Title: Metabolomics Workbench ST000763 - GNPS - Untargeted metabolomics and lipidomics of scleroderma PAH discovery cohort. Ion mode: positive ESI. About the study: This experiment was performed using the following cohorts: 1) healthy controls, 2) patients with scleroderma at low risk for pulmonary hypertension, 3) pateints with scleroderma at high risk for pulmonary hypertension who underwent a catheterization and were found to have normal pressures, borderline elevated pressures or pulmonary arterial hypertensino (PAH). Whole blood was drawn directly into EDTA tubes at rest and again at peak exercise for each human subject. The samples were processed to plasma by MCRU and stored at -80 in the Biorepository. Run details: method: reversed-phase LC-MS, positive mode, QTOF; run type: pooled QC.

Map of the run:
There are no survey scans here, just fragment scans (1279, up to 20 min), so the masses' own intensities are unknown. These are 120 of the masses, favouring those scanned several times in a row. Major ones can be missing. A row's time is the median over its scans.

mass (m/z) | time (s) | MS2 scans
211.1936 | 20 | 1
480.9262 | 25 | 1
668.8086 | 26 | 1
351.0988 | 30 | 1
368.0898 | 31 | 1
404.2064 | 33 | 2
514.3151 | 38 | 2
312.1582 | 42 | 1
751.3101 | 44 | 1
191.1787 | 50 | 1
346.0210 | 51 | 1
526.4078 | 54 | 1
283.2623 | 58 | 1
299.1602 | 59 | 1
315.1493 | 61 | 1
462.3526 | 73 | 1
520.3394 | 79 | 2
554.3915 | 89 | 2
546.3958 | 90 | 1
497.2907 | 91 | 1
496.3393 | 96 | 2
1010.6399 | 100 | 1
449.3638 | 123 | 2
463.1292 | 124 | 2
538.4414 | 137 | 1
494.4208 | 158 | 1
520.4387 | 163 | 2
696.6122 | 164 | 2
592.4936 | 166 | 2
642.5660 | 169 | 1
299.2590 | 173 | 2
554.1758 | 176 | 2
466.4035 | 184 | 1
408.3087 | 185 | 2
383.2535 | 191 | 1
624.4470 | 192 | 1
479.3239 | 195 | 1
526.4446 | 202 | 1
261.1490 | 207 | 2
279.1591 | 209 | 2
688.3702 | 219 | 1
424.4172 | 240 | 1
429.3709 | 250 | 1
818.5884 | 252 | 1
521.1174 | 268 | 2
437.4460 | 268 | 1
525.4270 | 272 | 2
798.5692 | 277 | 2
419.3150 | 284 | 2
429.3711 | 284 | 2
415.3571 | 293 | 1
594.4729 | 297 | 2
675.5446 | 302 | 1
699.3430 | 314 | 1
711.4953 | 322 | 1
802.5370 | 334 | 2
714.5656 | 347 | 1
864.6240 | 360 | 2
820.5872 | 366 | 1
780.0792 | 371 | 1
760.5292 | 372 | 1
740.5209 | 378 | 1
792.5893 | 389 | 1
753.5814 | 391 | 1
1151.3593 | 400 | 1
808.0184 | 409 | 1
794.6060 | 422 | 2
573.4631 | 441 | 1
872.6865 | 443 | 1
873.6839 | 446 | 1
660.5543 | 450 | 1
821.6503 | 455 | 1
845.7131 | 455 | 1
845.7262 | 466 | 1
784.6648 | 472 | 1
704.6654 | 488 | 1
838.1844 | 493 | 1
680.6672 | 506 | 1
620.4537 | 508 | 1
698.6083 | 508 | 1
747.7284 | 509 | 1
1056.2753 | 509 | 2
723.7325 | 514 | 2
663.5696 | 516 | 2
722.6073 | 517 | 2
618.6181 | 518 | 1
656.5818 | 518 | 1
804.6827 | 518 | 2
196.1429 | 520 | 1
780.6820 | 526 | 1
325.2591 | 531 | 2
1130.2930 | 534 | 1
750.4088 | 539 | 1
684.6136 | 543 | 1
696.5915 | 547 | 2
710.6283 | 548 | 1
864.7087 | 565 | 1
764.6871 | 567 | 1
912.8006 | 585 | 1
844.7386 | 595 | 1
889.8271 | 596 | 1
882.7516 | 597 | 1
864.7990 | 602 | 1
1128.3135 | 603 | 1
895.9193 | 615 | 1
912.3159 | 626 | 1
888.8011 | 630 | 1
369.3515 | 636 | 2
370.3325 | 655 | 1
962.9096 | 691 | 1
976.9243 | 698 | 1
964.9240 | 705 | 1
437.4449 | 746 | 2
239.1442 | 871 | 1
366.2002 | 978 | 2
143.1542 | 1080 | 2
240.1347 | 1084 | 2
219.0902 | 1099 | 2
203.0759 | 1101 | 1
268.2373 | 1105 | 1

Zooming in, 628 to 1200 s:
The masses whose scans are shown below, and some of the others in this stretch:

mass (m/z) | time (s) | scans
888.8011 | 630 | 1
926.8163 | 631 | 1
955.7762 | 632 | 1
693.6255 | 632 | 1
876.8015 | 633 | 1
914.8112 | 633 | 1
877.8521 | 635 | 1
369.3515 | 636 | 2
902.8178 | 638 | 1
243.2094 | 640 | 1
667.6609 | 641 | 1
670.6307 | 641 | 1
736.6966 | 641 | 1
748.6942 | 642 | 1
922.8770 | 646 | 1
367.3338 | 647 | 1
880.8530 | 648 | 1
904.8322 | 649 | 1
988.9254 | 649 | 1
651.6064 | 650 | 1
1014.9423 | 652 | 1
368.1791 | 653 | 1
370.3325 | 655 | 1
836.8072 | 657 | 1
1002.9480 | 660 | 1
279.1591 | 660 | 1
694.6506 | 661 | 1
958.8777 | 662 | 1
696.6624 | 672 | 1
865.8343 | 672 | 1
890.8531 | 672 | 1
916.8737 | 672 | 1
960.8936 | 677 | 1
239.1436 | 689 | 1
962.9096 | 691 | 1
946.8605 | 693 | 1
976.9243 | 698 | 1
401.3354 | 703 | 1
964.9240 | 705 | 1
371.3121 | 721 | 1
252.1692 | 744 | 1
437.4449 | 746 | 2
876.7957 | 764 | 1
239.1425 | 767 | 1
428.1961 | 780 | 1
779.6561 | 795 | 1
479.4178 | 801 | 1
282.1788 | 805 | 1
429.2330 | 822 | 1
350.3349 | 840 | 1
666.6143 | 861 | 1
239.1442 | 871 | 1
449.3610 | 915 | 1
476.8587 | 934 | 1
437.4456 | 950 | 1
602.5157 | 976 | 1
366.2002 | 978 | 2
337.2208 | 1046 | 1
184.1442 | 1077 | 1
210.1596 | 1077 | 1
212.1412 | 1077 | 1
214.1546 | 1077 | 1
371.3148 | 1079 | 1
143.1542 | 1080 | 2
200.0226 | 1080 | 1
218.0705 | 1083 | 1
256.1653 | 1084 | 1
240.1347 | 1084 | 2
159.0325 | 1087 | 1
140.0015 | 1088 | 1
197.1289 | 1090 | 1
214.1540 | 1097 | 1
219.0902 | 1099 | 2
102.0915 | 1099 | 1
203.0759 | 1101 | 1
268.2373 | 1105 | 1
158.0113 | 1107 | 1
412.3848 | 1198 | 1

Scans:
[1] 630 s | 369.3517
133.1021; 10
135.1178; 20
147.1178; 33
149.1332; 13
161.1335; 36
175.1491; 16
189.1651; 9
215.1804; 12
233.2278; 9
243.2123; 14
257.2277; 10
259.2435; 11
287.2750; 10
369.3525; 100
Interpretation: Composition C27H45+; not identified further. May be an in-source fragment. Confidence 0.98.
Assigned peaks:
- m/z 133.1021 C10H13+
- m/z 135.1178 C10H15+
- m/z 147.1178 C11H15+
- m/z 149.1332 C11H17+
- m/z 161.1335 C12H17+
- m/z 175.1491 C13H19+
- m/z 215.1804 C16H23+
- m/z 257.2277 C19H29+
- m/z 259.2435 C19H31+
- m/z 287.2750 C21H35+ (loss of C6H10)
- m/z 369.3525 precursor

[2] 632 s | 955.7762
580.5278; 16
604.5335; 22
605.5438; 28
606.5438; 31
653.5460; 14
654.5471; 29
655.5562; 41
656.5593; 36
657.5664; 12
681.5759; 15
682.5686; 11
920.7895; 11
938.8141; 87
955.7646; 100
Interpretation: Tentative composition C61H104NaO6+. This ion alone may not settle the call.

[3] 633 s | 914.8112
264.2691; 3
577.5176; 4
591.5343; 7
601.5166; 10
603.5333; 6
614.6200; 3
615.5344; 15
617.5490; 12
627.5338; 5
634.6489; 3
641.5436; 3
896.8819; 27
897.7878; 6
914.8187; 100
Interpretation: Composition C58H108NO6+; not identified further. Confidence 0.99. Class: Glycerolipids.
Assigned peaks:
- m/z 264.2691 C18H34N+
- m/z 577.5176 C37H69O4+
- m/z 591.5343 C38H71O4+
- m/z 601.5166 C39H69O4+
- m/z 603.5333 C39H71O4+
- m/z 615.5344 C40H71O4+
- m/z 617.5490 C40H73O4+
- m/z 627.5338 C41H71O4+
- m/z 634.6489 C42H84NO2+
- m/z 897.7878 C58H105O6+ (loss of NH3)
- m/z 914.8187 precursor

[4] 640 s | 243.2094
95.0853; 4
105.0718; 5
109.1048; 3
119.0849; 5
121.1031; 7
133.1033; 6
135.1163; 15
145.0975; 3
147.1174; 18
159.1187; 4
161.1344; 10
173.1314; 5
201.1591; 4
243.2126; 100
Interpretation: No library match. No confident formula. Small ions: 147.1174 C11H15+, 135.1163 C10H15+, 119.0849 C9H11+, 95.0853 C7H11+.

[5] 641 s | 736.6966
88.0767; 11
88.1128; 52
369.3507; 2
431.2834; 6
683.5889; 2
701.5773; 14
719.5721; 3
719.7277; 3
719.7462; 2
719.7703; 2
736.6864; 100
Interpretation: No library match. Ranked ion formulas (unconfirmed): C50H90NO2+, score 0.11. Small ions: 88.1128 C5H14N+.

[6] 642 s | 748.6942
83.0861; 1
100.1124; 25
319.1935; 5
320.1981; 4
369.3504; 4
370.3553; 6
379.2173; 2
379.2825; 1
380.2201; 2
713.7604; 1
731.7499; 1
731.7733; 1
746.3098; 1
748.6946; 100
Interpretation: Tentative composition C51H90NO2+. Confidence 0.43.
Assigned peaks:
- m/z 83.0861 C6H11+
- m/z 369.3504 C27H45+
- m/z 748.6946 precursor

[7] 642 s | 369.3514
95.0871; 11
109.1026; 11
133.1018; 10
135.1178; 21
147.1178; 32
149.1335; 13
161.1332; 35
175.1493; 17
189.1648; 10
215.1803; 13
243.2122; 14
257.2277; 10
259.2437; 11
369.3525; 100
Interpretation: [M+H-H2O]+ of C27H46O; a weak lead is Cholesterol, CC(C)CCCC(C)C1CCC2C3CC=C4CC(O)CCC4(C)C3CCC12C or something close to it. Confidence 0.61. Class: Steroids and steroid derivatives.
Assigned peaks:
- m/z 133.1018 C10H13+
- m/z 135.1178 C10H15+
- m/z 147.1178 C11H15+
- m/z 149.1335 C11H17+
- m/z 161.1332 C12H17+
- m/z 189.1648 C14H21+
- m/z 215.1803 C16H23+
- m/z 257.2277 C19H29+
- m/z 369.3525 precursor
Possible structures for C27H46O [M+H-H2O]+ (probability):
- 0.40 Cholesterol, CC(C)CCCC(C)C1CCC2C3CC=C4CC(O)CCC4(C)C3CCC12C
- 0.60 other

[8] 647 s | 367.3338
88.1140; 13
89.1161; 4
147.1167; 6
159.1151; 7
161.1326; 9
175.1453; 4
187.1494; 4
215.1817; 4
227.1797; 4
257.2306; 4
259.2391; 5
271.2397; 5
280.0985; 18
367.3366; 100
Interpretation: Tentative composition C27H43+. This scan alone may not settle the call.

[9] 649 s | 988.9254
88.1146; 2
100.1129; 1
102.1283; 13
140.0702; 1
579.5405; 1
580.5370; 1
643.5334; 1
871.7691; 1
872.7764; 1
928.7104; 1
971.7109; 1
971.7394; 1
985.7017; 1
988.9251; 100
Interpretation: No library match. No confident formula. Small ions: 102.1283 C6H16N+, 100.1129 C6H14N+.

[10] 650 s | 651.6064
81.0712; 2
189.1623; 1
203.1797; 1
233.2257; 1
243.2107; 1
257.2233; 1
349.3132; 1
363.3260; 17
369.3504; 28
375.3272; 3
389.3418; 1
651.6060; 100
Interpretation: A weak lead: CE 18:1, C45H78O2, [M+H]+. Confidence 0.60.
Assigned peaks:
- m/z 243.2107 C18H27+
- m/z 363.3260 C24H43O2+
- m/z 369.3504 C27H45+
- m/z 375.3272 C25H43O2+
- m/z 651.6060 precursor

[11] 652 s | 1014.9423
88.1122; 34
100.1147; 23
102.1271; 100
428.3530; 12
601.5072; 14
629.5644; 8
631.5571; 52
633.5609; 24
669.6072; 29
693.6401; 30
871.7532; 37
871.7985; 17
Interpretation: Tentative composition C65H124NO6+. Confidence 0.76. Class: Glycerolipids.
Assigned peaks:
- m/z 428.3530 C28H46NO2+
- m/z 601.5072 C38H67NO4+•
- m/z 631.5571 C40H73NO4+•
- m/z 669.6072 C44H79NO3+•
- m/z 693.6401 C44H85O5+
- m/z 871.7985 C56H105NO5+•

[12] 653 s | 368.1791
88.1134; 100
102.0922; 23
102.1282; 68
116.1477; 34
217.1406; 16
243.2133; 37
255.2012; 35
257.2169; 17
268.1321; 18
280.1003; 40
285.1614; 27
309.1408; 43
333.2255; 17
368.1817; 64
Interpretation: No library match. No confident formula. Small ions: 102.1282 C6H16N+, 102.0922 C5H12NO+.

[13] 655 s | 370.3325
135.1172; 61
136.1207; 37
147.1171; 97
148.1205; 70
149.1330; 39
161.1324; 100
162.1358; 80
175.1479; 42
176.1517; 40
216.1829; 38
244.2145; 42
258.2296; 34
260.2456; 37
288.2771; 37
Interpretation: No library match. No confident formula. Small ions: 161.1324 C12H17+, 149.1330 C11H17+, 147.1171 C11H15+, 135.1172 C10H15+.

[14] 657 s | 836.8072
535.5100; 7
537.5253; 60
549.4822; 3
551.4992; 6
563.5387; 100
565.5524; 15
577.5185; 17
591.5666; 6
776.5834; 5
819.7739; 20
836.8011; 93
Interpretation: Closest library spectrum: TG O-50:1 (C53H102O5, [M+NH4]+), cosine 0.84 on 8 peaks; too weak to name it. No confident formula.

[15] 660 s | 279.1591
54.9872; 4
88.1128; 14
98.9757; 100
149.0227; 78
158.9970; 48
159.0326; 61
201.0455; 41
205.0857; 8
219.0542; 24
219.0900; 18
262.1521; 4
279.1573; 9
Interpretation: Likely calcium adduct ion: CaC10H27N2O4+. Confidence 0.73.

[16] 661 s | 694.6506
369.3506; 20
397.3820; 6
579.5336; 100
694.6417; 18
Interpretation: Tentative composition C47H84NO2+. This scan alone may not settle the call.

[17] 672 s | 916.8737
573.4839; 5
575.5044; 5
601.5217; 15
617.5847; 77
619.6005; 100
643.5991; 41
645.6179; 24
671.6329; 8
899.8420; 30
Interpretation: Tentative composition C59H114NO5+.
Assigned peaks:
- m/z 575.5044 C37H67O4+
- m/z 617.5847 C41H77O3+
- m/z 619.6005 C41H79O3+
- m/z 645.6179 C43H81O3+
- m/z 671.6329 C45H83O3+
- m/z 899.8420 C59H111O5+ (loss of NH3)

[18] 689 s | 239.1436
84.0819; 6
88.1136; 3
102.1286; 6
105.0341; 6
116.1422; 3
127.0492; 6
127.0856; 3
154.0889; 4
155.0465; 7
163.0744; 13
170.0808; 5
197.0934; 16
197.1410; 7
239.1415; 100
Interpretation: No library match. No confident formula. Small ions: 102.1286 C6H16N+.

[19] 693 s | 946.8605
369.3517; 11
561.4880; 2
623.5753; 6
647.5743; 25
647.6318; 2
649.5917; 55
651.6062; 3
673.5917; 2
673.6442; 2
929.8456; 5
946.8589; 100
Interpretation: Tentative composition C63H112NO4+. Confidence 0.64.
Assigned peaks:
- m/z 369.3517 C27H45+
- m/z 561.4880 C36H65O4+
- m/z 623.5753 C43H75O2+
- m/z 647.5743 C45H75O2+
- m/z 649.5917 C45H77O2+
- m/z 651.6062 C45H79O2+
- m/z 946.8589 precursor
Possible structures for C63H108O4 [M+NH4]+ (probability):
- 0.20 CCCCCC=CCC=CCCCCCCCC(=O)OC(CC=CCCCCCCCC(=O)OC1CCC2(C)C(=CCC3C2CCC2(C)C(C(C)CCCC(C)C)CCC32)C1)CCCCCC (in silico)
- 0.80 other

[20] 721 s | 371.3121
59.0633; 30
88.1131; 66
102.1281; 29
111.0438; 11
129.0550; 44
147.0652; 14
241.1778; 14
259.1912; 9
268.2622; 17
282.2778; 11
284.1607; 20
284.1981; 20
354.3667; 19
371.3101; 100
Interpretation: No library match. No confident formula. Small ions: 129.0550 C6H9O3+, 102.1281 C6H16N+.

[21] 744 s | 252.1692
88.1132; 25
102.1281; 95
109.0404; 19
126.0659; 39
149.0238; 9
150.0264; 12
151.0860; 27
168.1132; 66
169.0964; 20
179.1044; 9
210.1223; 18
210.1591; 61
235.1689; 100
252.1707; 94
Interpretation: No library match. No confident formula. Precursor loses C2H2O to 210.1591, C3H6 to 210.1223. Small ions: 168.1132 C8H14N3O+, 126.0659 C5H8N3O+, 102.1281 C6H16N+.

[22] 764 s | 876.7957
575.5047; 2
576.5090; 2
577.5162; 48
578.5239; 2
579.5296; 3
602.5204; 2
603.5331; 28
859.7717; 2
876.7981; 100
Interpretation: Composition C55H104NO6+; not identified further. What was isolated is the M+2 isotope of that ion.

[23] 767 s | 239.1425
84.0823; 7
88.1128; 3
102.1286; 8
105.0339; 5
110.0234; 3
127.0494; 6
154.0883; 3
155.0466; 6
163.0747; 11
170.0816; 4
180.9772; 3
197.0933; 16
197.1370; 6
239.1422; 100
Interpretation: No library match. No confident formula. Small ions: 102.1286 C6H16N+, 88.1128 C5H14N+.

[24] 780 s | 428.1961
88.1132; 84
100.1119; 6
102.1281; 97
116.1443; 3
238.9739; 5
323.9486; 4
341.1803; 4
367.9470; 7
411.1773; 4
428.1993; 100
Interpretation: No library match. No confident formula. Small ions: 102.1281 C6H16N+, 100.1119 C6H14N+.

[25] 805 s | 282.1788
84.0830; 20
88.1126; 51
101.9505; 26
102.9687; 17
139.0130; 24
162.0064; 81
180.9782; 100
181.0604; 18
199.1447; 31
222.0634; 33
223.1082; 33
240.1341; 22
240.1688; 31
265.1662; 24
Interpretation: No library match. No confident formula. Precursor loses C2H2O to 240.1688. Small ions: 88.1126 C5H14N+.

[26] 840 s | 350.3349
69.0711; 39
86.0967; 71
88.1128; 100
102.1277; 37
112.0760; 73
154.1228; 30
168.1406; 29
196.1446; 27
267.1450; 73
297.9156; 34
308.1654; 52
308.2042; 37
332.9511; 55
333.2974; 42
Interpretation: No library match. No confident formula. Small ions: 112.0760 C6H10NO+, 102.1277 C6H16N+, 88.1128 C5H14N+, 86.0967 C5H12N+.

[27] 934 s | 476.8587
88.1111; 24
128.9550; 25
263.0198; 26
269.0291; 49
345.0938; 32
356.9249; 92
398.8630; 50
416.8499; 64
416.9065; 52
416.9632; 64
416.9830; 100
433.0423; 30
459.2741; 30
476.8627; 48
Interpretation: Reads as inorganic or metal-containing ion. Confidence 0.65.

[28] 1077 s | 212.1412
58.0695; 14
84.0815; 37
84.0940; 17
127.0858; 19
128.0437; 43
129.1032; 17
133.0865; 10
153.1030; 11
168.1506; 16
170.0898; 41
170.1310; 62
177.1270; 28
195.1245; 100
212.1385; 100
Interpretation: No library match. No confident formula. Precursor loses C2H2O to 170.1310, CO2 to 168.1506. Small ions: 153.1030 C8H13N2O+, 133.0865 C6H13O3+, 84.0815 C5H10N+.

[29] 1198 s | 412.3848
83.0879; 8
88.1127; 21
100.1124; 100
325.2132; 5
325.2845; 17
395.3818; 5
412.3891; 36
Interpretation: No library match. No confident formula. Small ions: 100.1124 C6H14N+, 88.1127 C5H14N+.

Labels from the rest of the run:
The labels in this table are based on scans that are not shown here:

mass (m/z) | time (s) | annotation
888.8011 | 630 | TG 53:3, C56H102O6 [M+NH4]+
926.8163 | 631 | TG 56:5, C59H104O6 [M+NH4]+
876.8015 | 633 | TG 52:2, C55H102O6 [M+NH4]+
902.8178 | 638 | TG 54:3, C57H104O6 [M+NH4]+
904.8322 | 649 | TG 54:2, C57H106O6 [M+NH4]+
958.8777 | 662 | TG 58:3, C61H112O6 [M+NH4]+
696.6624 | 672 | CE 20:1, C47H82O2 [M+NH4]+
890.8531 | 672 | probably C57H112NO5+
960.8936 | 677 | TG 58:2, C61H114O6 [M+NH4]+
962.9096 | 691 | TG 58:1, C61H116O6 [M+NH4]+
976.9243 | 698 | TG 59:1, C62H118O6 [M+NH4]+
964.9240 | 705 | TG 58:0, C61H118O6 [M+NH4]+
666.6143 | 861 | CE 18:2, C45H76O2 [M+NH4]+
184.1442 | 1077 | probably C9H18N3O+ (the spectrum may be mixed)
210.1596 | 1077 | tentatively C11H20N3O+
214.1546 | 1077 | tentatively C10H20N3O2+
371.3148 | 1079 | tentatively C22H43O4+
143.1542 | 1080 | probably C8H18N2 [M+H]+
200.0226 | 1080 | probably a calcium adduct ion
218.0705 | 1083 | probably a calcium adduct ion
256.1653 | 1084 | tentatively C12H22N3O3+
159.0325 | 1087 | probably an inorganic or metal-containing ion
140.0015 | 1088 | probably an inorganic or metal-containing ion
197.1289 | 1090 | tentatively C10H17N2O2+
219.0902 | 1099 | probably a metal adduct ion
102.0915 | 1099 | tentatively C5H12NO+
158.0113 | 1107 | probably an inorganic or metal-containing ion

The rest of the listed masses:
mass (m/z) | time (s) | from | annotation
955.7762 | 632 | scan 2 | tentatively C61H104NaO6+
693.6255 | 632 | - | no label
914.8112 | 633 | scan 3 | C58H108NO6+
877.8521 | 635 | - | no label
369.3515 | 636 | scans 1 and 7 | tentatively Cholesterol or an isomer, C27H46O [M+H-H2O]+
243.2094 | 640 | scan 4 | no label
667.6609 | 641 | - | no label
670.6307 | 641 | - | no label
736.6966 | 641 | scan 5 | no label
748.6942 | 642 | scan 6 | tentatively C51H90NO2+
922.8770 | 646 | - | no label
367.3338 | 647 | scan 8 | tentatively C27H43+
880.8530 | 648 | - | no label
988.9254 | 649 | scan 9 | no label
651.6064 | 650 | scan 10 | tentatively CE 18:1, C45H78O2 [M+H]+
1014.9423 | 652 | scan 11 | tentatively C65H124NO6+
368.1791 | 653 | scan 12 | no label
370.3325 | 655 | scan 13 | no label
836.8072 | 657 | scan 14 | no label
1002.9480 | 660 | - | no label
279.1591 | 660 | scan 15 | probably a calcium adduct ion
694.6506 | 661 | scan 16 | tentatively C47H84NO2+
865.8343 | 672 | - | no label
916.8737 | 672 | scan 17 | tentatively C59H114NO5+
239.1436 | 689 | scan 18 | no label
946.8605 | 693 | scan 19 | tentatively C63H112NO4+
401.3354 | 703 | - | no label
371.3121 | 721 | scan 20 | no label
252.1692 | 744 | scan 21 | no label
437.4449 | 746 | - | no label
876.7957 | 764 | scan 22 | perhaps an isotope peak of C55H104NO6+
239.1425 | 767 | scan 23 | no label
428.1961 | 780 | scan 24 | no label
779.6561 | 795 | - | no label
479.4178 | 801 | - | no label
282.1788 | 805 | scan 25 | no label
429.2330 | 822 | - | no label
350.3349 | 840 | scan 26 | no label
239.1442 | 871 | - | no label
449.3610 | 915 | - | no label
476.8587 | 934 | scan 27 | probably an inorganic or metal-containing ion
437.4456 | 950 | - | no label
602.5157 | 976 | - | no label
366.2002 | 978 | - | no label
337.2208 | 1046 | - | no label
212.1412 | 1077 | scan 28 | no label
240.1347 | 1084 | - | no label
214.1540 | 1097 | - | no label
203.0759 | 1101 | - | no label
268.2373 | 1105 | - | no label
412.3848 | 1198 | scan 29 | no label